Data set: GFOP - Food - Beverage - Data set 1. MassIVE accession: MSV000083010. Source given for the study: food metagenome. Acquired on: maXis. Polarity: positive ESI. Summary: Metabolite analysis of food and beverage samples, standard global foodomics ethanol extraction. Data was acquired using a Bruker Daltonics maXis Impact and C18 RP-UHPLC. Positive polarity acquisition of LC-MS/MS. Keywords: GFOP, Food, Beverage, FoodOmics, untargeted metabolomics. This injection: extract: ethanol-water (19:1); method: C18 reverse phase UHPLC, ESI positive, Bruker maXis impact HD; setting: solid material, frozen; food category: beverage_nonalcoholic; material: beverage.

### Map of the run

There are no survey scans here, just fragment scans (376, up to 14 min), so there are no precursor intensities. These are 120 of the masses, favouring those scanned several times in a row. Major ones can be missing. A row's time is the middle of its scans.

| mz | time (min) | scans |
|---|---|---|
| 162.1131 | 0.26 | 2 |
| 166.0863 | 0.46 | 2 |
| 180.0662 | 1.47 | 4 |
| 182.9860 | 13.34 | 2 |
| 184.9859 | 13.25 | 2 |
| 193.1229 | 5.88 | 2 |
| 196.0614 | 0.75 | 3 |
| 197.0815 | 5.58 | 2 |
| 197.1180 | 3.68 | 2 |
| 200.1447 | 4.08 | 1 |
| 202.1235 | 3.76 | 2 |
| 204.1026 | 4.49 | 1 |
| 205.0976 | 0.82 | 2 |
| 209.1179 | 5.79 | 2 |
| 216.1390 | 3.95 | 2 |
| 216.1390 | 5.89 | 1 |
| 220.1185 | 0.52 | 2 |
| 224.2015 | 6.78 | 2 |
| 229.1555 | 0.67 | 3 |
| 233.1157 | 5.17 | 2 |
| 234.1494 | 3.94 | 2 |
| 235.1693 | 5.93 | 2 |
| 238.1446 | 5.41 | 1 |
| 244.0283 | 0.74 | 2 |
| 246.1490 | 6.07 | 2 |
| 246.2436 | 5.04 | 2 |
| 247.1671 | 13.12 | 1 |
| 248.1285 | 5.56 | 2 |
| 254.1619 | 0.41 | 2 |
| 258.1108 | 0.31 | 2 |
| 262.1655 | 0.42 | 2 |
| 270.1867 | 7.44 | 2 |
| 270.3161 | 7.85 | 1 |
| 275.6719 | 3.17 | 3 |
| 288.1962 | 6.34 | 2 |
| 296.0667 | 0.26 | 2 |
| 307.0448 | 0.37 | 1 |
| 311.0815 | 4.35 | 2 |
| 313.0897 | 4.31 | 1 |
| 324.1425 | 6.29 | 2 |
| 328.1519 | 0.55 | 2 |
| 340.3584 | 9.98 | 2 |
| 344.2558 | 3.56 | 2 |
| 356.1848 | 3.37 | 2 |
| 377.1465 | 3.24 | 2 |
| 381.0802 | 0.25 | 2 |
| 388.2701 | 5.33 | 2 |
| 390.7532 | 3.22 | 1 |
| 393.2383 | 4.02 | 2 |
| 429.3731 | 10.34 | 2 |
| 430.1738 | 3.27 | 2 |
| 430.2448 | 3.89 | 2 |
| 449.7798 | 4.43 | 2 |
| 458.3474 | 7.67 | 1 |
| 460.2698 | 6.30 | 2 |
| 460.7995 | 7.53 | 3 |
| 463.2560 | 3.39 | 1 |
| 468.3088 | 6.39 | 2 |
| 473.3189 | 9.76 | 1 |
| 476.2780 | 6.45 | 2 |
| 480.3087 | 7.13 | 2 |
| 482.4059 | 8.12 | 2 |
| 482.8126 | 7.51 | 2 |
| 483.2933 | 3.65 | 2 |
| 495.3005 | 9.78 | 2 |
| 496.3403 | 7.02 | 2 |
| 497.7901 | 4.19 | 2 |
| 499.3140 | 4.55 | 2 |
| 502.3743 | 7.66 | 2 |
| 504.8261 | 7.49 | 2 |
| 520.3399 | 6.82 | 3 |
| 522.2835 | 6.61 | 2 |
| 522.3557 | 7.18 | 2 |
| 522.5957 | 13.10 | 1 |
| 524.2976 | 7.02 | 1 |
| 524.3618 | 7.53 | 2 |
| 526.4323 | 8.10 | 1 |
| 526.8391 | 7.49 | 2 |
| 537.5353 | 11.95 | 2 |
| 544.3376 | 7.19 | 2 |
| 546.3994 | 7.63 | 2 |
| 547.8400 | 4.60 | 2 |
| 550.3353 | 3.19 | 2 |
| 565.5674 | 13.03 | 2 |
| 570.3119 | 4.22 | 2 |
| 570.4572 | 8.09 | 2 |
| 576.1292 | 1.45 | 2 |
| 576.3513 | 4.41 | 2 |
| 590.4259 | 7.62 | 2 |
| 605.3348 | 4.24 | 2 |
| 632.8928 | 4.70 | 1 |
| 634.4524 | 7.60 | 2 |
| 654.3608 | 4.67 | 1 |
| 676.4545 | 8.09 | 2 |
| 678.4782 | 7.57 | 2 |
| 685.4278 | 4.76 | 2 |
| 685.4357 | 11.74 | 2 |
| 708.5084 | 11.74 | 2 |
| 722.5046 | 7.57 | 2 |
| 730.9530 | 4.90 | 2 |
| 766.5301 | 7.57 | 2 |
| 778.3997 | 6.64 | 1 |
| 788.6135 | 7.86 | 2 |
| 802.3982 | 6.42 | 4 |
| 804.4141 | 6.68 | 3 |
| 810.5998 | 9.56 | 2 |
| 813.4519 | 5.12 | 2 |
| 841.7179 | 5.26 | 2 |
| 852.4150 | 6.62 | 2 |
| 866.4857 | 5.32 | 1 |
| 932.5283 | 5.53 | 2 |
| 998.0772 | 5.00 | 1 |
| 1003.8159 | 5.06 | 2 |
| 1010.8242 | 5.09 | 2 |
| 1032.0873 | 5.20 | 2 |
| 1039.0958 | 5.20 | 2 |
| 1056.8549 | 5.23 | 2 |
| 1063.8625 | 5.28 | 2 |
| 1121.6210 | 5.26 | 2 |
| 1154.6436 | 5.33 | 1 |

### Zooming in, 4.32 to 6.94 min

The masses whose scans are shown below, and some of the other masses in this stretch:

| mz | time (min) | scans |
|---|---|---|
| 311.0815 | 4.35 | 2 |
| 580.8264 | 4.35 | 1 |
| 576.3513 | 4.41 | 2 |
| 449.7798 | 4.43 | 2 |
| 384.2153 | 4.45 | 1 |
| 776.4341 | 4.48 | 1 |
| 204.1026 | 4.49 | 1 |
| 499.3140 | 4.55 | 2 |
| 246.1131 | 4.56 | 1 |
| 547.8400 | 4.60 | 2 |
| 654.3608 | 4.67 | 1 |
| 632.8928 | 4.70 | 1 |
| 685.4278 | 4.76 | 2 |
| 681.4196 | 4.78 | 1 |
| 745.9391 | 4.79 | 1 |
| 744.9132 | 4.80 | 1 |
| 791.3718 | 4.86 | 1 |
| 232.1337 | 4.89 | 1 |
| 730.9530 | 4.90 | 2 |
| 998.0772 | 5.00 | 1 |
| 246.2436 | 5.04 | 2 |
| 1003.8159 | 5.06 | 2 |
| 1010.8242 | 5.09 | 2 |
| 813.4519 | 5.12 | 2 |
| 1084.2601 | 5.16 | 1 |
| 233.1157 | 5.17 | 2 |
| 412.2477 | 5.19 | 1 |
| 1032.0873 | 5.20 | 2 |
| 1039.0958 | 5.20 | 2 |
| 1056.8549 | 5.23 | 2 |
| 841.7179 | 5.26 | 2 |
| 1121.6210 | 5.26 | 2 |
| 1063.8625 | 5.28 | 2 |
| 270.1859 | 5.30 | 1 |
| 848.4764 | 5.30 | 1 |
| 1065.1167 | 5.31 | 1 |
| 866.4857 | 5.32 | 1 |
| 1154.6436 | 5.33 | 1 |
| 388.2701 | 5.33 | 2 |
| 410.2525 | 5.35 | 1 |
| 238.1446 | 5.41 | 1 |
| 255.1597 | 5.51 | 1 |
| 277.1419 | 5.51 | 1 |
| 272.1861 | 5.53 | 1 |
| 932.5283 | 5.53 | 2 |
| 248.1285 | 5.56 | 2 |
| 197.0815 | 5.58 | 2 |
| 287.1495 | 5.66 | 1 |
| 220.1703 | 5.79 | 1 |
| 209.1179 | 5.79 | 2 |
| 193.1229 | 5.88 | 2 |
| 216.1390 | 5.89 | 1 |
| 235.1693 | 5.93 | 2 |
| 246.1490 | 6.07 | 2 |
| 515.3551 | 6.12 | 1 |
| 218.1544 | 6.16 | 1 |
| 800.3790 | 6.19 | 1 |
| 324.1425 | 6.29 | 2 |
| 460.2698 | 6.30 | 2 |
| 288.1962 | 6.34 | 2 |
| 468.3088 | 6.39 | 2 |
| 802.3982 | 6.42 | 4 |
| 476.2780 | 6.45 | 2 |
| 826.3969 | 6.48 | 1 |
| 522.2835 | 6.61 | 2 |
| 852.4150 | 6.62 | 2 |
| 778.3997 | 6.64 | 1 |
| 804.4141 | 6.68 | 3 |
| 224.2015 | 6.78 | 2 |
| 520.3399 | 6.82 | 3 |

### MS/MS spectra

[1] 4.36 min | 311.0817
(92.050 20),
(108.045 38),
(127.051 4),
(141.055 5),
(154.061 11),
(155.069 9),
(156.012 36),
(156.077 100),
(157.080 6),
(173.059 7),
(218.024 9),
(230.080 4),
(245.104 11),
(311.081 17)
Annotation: [M+H]+ of C12H14N4O4S, probably Sulfadimethoxine, COc1cc(NS(=O)(=O)c2ccc(N)cc2)nc(OC)n1. Likely class: Benzene and substituted derivatives.
Peak formulas, by exact mass: 92.050 C6H6N+ (*c1ccc(N)cc1); 108.045 C6H6NO+; 127.051 C5H7N2O2+; 141.055 C7H9O3+; 154.061 C6H8N3O2+ (*Nc1cc(OC)nc(OC)n1); 156.012 C6H6NO2S+ (*S(=O)(=O)c1ccc(N)cc1); 156.077 C6H10N3O2+ (*Nc1cc(OC)nc(OC)n1); 218.024 C6H8N3O4S+ (*S(=O)(=O)Nc1cc(OC)nc(OC)n1); 245.104 C12H13N4O2+ loss of H2O2S; 311.081 C12H15N4O4S+ precursor
Structure candidates for C12H14N4O4S [M+H]+, most likely first: Sulfadimethoxine, COc1cc(NS(=O)(=O)c2ccc(N)cc2)nc(OC)n1, p=0.79; sulphamoprine, COc1cc(OC)nc(NS(=O)(=O)c2ccc(N)cc2)n1, p=0.09; Sulfadoxine, COc1ncnc(NS(=O)(=O)c2ccc(N)cc2)c1OC, p=0.05; something else, p=0.07

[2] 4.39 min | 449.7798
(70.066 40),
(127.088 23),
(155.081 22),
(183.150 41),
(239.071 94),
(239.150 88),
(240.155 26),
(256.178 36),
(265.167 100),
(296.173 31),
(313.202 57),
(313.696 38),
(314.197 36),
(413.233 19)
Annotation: By mass alone: 127.088 C6H11N2O+, 70.066 C4H8N+. Possible markers: 70.066 (proline immonium).

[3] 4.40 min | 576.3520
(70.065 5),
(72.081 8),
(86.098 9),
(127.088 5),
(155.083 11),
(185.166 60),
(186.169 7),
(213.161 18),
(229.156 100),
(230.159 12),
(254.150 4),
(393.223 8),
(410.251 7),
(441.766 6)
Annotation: Tentative composition C28H46N7O6+. The call may need more than this one scan.
Peak formulas, by exact mass: 70.065 C4H8N+; 72.081 C4H10N+; 127.088 C6H11N2O+; 155.083 C7H11N2O2+; 185.166 C10H21N2O+; 213.161 C11H21N2O2+; 229.156 C11H21N2O3+; 254.150 C12H20N3O3+; 393.223 C18H29N6O4+; 410.251 C18H32N7O4+

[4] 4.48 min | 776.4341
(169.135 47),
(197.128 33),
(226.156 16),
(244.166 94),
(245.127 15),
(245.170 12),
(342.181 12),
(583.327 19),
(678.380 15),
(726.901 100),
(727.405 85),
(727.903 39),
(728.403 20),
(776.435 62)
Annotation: By mass alone: 169.135 C9H17N2O+.

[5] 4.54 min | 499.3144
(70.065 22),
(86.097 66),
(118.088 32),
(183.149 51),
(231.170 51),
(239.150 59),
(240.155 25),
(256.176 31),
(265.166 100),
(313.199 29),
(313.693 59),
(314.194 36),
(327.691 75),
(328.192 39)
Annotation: By mass alone: 118.088 C5H12NO2+, 86.097 C5H12N+, 70.065 C4H8N+. Possible markers: 86.097 (leucine or isoleucine immonium), 70.065 (proline immonium).

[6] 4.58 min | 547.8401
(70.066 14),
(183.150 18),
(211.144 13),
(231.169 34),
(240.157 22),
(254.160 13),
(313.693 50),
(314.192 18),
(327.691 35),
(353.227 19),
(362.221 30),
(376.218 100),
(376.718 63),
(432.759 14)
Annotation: By mass alone: 70.066 C4H8N+.

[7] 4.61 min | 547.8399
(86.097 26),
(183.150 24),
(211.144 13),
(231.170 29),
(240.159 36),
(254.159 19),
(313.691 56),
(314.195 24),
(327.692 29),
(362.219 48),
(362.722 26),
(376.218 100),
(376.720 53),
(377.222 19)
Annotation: By mass alone: 86.097 C5H12N+. Possible markers: 86.097 (leucine or isoleucine immonium).

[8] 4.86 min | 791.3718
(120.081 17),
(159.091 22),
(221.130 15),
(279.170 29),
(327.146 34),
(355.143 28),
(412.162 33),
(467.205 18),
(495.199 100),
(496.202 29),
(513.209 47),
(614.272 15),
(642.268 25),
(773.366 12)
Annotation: C39H51N8O10+; most likely C39H50N8O10 as [M+H]+. No structure assigned. Likely class: Polypeptides.
Peak formulas, by exact mass: 120.081 C8H10N+; 159.091 C10H11N2+; 221.130 C12H17N2O2+; 773.366 C39H49N8O9+ loss of H2O
Structure candidates for C39H50N8O10 [M+H]+, most likely first: CC(C)CC(NC(=O)C(Cc1ccccc1)NC(=O)C(NC(=O)CNC(=O)C(Cc1c[nH]c2ccccc12)NC(=O)CNC(=O)C1CCC(=O)N1)C(C)O)C(=O)O (in silico), p=0.10; CCC(C)C(NC(=O)C(Cc1ccccc1)NC(=O)C(NC(=O)CNC(=O)C(Cc1c[nH]c2ccccc12)NC(=O)CNC(=O)C1CCC(=O)N1)C(C)O)C(=O)O (in silico), p=0.03; something else, p=0.87

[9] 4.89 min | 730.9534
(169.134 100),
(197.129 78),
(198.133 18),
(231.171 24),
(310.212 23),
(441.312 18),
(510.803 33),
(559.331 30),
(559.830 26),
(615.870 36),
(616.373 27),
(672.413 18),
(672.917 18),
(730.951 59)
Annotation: No annotation.

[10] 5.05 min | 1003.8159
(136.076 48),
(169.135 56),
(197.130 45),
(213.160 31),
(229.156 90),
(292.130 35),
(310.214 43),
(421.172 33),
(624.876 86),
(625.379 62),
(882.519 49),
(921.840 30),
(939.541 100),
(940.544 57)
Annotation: No confident match or formula.

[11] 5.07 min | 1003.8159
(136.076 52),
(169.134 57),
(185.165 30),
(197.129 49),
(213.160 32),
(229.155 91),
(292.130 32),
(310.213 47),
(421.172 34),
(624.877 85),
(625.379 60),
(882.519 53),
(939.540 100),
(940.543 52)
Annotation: Unknown.

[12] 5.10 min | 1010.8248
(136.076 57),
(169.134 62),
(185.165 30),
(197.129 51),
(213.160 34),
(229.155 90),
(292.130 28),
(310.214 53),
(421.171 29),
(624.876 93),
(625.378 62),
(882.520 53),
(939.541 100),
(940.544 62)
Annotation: Not annotated.

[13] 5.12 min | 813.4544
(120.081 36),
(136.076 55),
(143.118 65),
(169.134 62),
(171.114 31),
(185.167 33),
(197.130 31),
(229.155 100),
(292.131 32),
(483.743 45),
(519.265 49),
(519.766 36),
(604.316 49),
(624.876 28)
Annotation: By mass alone: 120.081 C8H10N+. Possible markers: 120.081 (phenylalanine immonium).

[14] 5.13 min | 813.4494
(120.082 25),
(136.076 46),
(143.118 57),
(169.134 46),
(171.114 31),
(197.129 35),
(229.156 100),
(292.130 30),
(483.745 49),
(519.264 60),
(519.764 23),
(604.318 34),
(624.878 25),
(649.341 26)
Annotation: By mass alone: 120.082 C8H10N+. Possible markers: 120.082 (phenylalanine immonium).

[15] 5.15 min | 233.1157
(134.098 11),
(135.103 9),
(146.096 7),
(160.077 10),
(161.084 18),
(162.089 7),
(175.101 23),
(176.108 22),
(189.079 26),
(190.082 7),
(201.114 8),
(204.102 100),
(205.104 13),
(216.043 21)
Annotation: By mass alone: 135.103 C6H15O3+.

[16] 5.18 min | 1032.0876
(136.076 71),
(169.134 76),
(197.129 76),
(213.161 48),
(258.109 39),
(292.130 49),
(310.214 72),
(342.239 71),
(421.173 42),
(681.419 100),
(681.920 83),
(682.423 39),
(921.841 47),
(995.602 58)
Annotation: No confident match or formula.

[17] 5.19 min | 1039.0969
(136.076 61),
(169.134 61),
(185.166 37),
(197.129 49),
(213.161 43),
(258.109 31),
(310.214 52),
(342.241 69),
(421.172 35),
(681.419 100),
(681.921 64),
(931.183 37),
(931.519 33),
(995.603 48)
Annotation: Unassigned.

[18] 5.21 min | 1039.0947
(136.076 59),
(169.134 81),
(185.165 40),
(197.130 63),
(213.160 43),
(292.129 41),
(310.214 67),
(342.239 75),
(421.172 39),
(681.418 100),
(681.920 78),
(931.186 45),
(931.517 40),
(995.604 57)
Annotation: Unassigned.

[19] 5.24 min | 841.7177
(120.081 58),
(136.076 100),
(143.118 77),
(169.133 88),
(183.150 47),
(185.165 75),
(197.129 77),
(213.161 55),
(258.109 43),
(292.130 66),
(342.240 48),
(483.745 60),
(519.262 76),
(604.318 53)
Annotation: By mass alone: 120.081 C8H10N+. Possible markers: 120.081 (phenylalanine immonium).

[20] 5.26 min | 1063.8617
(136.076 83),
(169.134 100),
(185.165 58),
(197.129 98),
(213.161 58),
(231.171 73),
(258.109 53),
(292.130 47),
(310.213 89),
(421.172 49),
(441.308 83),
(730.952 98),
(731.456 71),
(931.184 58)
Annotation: No confident match or formula.

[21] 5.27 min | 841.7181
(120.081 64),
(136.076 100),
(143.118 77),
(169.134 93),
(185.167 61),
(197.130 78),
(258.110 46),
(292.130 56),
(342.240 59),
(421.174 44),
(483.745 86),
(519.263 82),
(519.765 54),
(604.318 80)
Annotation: By mass alone: 120.081 C8H10N+. Possible markers: 120.081 (phenylalanine immonium).

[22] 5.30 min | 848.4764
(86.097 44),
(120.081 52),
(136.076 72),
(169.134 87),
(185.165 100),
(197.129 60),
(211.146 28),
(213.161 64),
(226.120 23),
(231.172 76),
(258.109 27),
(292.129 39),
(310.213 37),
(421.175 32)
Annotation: By mass alone: 120.081 C8H10N+, 86.097 C5H12N+. Possible markers: 120.081 (phenylalanine immonium), 86.097 (leucine or isoleucine immonium).

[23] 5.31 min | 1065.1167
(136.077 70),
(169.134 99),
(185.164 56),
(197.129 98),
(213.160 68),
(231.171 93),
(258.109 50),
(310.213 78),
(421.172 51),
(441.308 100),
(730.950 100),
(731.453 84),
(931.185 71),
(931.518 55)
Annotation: Unknown.

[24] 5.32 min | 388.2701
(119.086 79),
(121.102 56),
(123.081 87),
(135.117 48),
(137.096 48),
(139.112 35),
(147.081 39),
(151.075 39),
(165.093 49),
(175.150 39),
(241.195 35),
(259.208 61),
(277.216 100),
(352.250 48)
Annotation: Tentatively the lipid FA 18:1;O3 amide of glycine (C20H37NO6, [M+H]+).
Peak formulas, by exact mass: 119.086 C9H11+; 121.102 C9H13+; 123.081 C8H11O+; 135.117 C10H15+; 137.096 C9H13O+; 139.112 C9H15O+; 147.081 C10H11O+; 151.075 C9H11O2+; 165.093 C10H13O2+; 175.150 C13H19+; 241.195 C18H25+; 259.208 C18H27O+; 277.216 C18H29O2+; 352.250 C20H34NO4+ loss of 2 H2O

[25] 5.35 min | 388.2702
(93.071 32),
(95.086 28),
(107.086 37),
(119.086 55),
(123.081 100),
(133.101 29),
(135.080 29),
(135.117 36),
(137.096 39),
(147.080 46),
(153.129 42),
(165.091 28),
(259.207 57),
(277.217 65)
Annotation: Tentatively the lipid FA 18:1;O3 amide of glycine (C20H37NO6, [M+H]+).
Peak formulas, by exact mass: 93.071 C7H9+; 95.086 C7H11+; 107.086 C8H11+; 119.086 C9H11+; 123.081 C8H11O+; 133.101 C10H13+; 135.080 C9H11O+; 135.117 C10H15+; 137.096 C9H13O+; 147.080 C10H11O+; 153.129 C10H17O+; 165.091 C10H13O2+; 259.207 C18H27O+; 277.217 C18H29O2+

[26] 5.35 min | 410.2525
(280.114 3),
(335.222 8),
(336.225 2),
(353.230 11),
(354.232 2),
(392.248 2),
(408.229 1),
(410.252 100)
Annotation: Elutes with scan 24, and the two masses fit one molecule, C20H37NO6, as [M+H]+ there and [M+Na]+ here. That would make the ion C20H37NNaO6+.
Peak formulas, by exact mass: 280.114 C12H19NNaO5+; 353.230 C18H34NaO5+ loss of C2H3NO; 410.252 C20H37NNaO6+ precursor

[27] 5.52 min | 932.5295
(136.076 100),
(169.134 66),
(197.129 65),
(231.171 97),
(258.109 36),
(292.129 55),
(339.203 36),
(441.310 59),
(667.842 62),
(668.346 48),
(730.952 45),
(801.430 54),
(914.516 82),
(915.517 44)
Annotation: Mass differences fit H2O to 914.516.

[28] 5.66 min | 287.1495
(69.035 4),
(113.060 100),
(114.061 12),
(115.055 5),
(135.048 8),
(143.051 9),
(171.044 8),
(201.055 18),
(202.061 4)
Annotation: Tentatively C=C(C)C(=O)OCCOCCOCCOC(=O)C(=C)C (C14H22O6, [M+H]+).
Peak formulas, by exact mass: 113.060 C6H9O2+; 115.055 C9H7+; 143.051 C10H7O+; 171.044 C11H7O2+
Structure candidates for C14H22O6 [M+H]+, most likely first: C=C(C)C(=O)OCCOCCOCCOC(=O)C(=C)C, p=0.56; something else, p=0.44

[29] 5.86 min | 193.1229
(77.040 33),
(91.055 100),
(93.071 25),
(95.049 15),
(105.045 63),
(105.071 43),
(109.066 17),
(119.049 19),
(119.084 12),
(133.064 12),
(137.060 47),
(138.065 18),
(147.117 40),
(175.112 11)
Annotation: Tentatively Senkyunolide A, CCCCC1OC(=O)C2=C1CCC=C2 (C12H16O2, [M+H]+).
Peak formulas, by exact mass: 77.040 C6H5+; 91.055 C7H7+; 93.071 C7H9+; 95.049 C6H7O+ loss of C6H10O; 105.071 C8H9+ loss of C4H8O2; 109.066 C7H9O+ loss of C5H8O; 119.049 C8H7O+ loss of C4H10O; 133.064 C9H9O+ loss of C3H8O; 137.060 C8H9O2+ loss of C4H8; 147.117 C11H15+ loss of CH2O2; 175.112 C12H15O+ loss of H2O
Structure candidates for C12H16O2 [M+H]+, most likely first: Senkyunolide A, CCCCC1OC(=O)C2=C1CCC=C2, p=0.56; 3-butan-2-yl-4,5-dihydro-3H-2-benzofuran-1-one, CCC(C)C1OC(=O)C2=C1CCC=C2, p=0.05; something else, p=0.39

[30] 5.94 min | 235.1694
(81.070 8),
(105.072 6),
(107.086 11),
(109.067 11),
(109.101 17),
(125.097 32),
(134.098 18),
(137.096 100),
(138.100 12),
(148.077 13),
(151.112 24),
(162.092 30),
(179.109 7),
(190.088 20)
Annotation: C15H23O2+; most likely C15H22O2 as [M+H]+. No structure assigned.
Peak formulas, by exact mass: 81.070 C6H9+; 107.086 C8H11+; 109.101 C8H13+; 125.097 C8H13O+; 137.096 C9H13O+ loss of C6H10O; 151.112 C10H15O+ loss of C5H8O; 179.109 C11H15O2+ loss of C4H8
Structure candidates for C15H22O2 [M+H]+, most likely first: CC(C)=CC(=O)CC(C)C1CCC(C)=CC1=O, p=0.29; something else, p=0.71

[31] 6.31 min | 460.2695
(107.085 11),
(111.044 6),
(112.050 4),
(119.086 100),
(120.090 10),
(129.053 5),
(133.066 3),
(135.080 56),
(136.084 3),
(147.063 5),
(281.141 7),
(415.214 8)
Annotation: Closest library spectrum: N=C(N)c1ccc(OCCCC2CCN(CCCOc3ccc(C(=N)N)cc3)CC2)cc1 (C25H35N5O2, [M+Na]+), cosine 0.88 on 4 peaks; too weak to name it. By mass alone: 119.086 C9H11+.

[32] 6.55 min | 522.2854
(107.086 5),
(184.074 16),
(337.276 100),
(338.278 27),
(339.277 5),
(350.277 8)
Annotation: Tentatively the lipid LPS 18:2 (C24H44NO9P, [M+H]+).
Peak formulas, by exact mass: 107.086 C8H11+; 184.074 C5H15NO4P+; 337.276 C21H37O3+

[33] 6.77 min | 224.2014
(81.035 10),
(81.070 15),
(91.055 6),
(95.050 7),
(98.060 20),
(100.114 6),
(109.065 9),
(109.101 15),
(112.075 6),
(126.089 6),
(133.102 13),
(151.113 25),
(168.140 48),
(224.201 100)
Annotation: Likely the lipid FA 10:2 amide of isobutylamine (C14H25NO, [M+H]+).
Peak formulas, by exact mass: 81.035 C5H5O+; 81.070 C6H9+; 91.055 C7H7+; 95.050 C6H7O+; 98.060 C5H8NO+; 109.065 C7H9O+; 109.101 C8H13+; 112.075 C6H10NO+; 151.113 C10H15O+ loss of C4H11N; 168.140 C10H18NO+ loss of C4H8; 224.201 C14H26NO+ precursor

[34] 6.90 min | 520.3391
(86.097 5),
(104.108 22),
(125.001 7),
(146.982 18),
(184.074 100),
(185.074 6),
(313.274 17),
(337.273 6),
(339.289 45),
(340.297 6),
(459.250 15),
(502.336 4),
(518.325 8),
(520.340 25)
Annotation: Tentatively the lipid LPC 18:2 (C26H50NO7P, [M+H]+).
Peak formulas, by exact mass: 86.097 C5H12N+; 104.108 C5H14NO+; 125.001 C2H6O4P+; 184.074 C5H15NO4P+; 313.274 C19H37O3+; 337.273 C21H37O3+; 339.289 C21H39O3+; 520.340 C26H51NO7P+ precursor

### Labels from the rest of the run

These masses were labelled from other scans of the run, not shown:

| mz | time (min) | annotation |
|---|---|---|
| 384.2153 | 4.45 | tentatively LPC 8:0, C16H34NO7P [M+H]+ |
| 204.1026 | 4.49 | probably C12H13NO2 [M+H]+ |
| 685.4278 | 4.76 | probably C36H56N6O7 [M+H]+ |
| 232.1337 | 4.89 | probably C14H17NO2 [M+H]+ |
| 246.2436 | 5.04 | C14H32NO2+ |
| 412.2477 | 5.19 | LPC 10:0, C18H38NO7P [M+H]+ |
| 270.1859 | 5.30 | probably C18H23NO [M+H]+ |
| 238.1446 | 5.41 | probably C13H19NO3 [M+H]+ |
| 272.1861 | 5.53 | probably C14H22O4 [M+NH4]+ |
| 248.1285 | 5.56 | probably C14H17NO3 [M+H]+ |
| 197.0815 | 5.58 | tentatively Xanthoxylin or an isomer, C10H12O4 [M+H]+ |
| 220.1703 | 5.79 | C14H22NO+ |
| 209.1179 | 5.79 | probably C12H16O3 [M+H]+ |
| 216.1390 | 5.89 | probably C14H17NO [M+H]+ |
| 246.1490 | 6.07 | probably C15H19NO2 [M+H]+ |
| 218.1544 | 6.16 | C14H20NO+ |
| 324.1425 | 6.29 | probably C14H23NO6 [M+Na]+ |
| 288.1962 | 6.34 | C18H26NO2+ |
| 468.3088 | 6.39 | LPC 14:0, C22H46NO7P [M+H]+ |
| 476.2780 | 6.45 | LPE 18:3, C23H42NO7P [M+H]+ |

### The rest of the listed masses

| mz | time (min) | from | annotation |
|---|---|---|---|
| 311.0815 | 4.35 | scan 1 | likely Sulfadimethoxine, C12H14N4O4S [M+H]+, often an added standard |
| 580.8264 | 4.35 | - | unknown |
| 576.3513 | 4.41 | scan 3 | tentatively C28H46N7O6+ |
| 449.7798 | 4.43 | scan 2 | unknown |
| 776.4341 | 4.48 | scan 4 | unknown |
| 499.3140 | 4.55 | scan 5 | unknown |
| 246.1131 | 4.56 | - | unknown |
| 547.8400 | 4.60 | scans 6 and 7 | unknown |
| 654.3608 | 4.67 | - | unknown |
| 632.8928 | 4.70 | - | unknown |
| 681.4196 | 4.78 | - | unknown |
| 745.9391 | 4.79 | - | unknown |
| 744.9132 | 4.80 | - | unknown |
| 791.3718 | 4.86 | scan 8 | probably C39H50N8O10 [M+H]+ |
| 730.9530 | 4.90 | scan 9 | unknown |
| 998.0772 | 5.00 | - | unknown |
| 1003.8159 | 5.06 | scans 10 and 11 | unknown |
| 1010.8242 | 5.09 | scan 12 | unknown |
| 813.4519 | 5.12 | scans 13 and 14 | unknown |
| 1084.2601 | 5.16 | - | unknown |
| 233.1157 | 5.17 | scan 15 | unknown |
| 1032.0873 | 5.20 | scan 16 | unknown |
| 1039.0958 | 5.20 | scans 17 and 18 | unknown |
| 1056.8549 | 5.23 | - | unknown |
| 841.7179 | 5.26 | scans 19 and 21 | unknown |
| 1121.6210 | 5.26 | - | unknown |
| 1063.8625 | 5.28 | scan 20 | unknown |
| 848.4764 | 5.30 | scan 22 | unknown |
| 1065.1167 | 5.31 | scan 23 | unknown |
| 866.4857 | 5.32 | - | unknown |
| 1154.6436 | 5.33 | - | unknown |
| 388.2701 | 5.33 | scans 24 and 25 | tentatively FA 18:1;O3 amide of glycine, C20H37NO6 [M+H]+ |
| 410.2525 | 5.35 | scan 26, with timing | probably [M+Na]+ of the molecule that gives 388.2701 (tentatively FA 18:1;O3 amide of glycine) |
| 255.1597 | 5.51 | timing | probably [M+H]+ of the molecule that gives 272.1861 (C14H22O4) |
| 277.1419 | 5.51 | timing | probably [M+Na]+ of the molecule that gives 272.1861 (C14H22O4) |
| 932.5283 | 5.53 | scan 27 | unknown |
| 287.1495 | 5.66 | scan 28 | tentatively C=C(C)C(=O)OCCOCCOCCOC(=O)C(=C)C, C14H22O6 [M+H]+, usually a lab contaminant |
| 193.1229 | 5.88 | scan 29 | tentatively Senkyunolide A, C12H16O2 [M+H]+ |
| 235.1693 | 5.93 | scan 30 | probably C15H22O2 [M+H]+ |
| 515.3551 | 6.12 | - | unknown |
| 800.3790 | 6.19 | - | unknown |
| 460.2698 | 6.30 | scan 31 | unknown |
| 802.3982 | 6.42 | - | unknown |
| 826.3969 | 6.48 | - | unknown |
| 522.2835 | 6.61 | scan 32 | tentatively LPS 18:2, C24H44NO9P [M+H]+ |
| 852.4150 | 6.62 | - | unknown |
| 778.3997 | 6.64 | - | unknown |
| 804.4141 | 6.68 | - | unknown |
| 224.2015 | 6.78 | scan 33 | likely FA 10:2 amide of isobutylamine, C14H25NO [M+H]+ |
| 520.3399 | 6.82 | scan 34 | tentatively LPC 18:2, C26H50NO7P [M+H]+ |

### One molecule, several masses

- At 5.33 min, 2 masses probably come from one molecule, tentatively FA 18:1;O3 amide of glycine (C20H37NO6): 388.2701 [M+H]+ and 410.2525 [M+Na]+.
- At 5.53 min, 3 masses probably come from one molecule, C14H22O4: 272.1861 [M+NH4]+, 255.1597 [M+H]+ and 277.1419 [M+Na]+.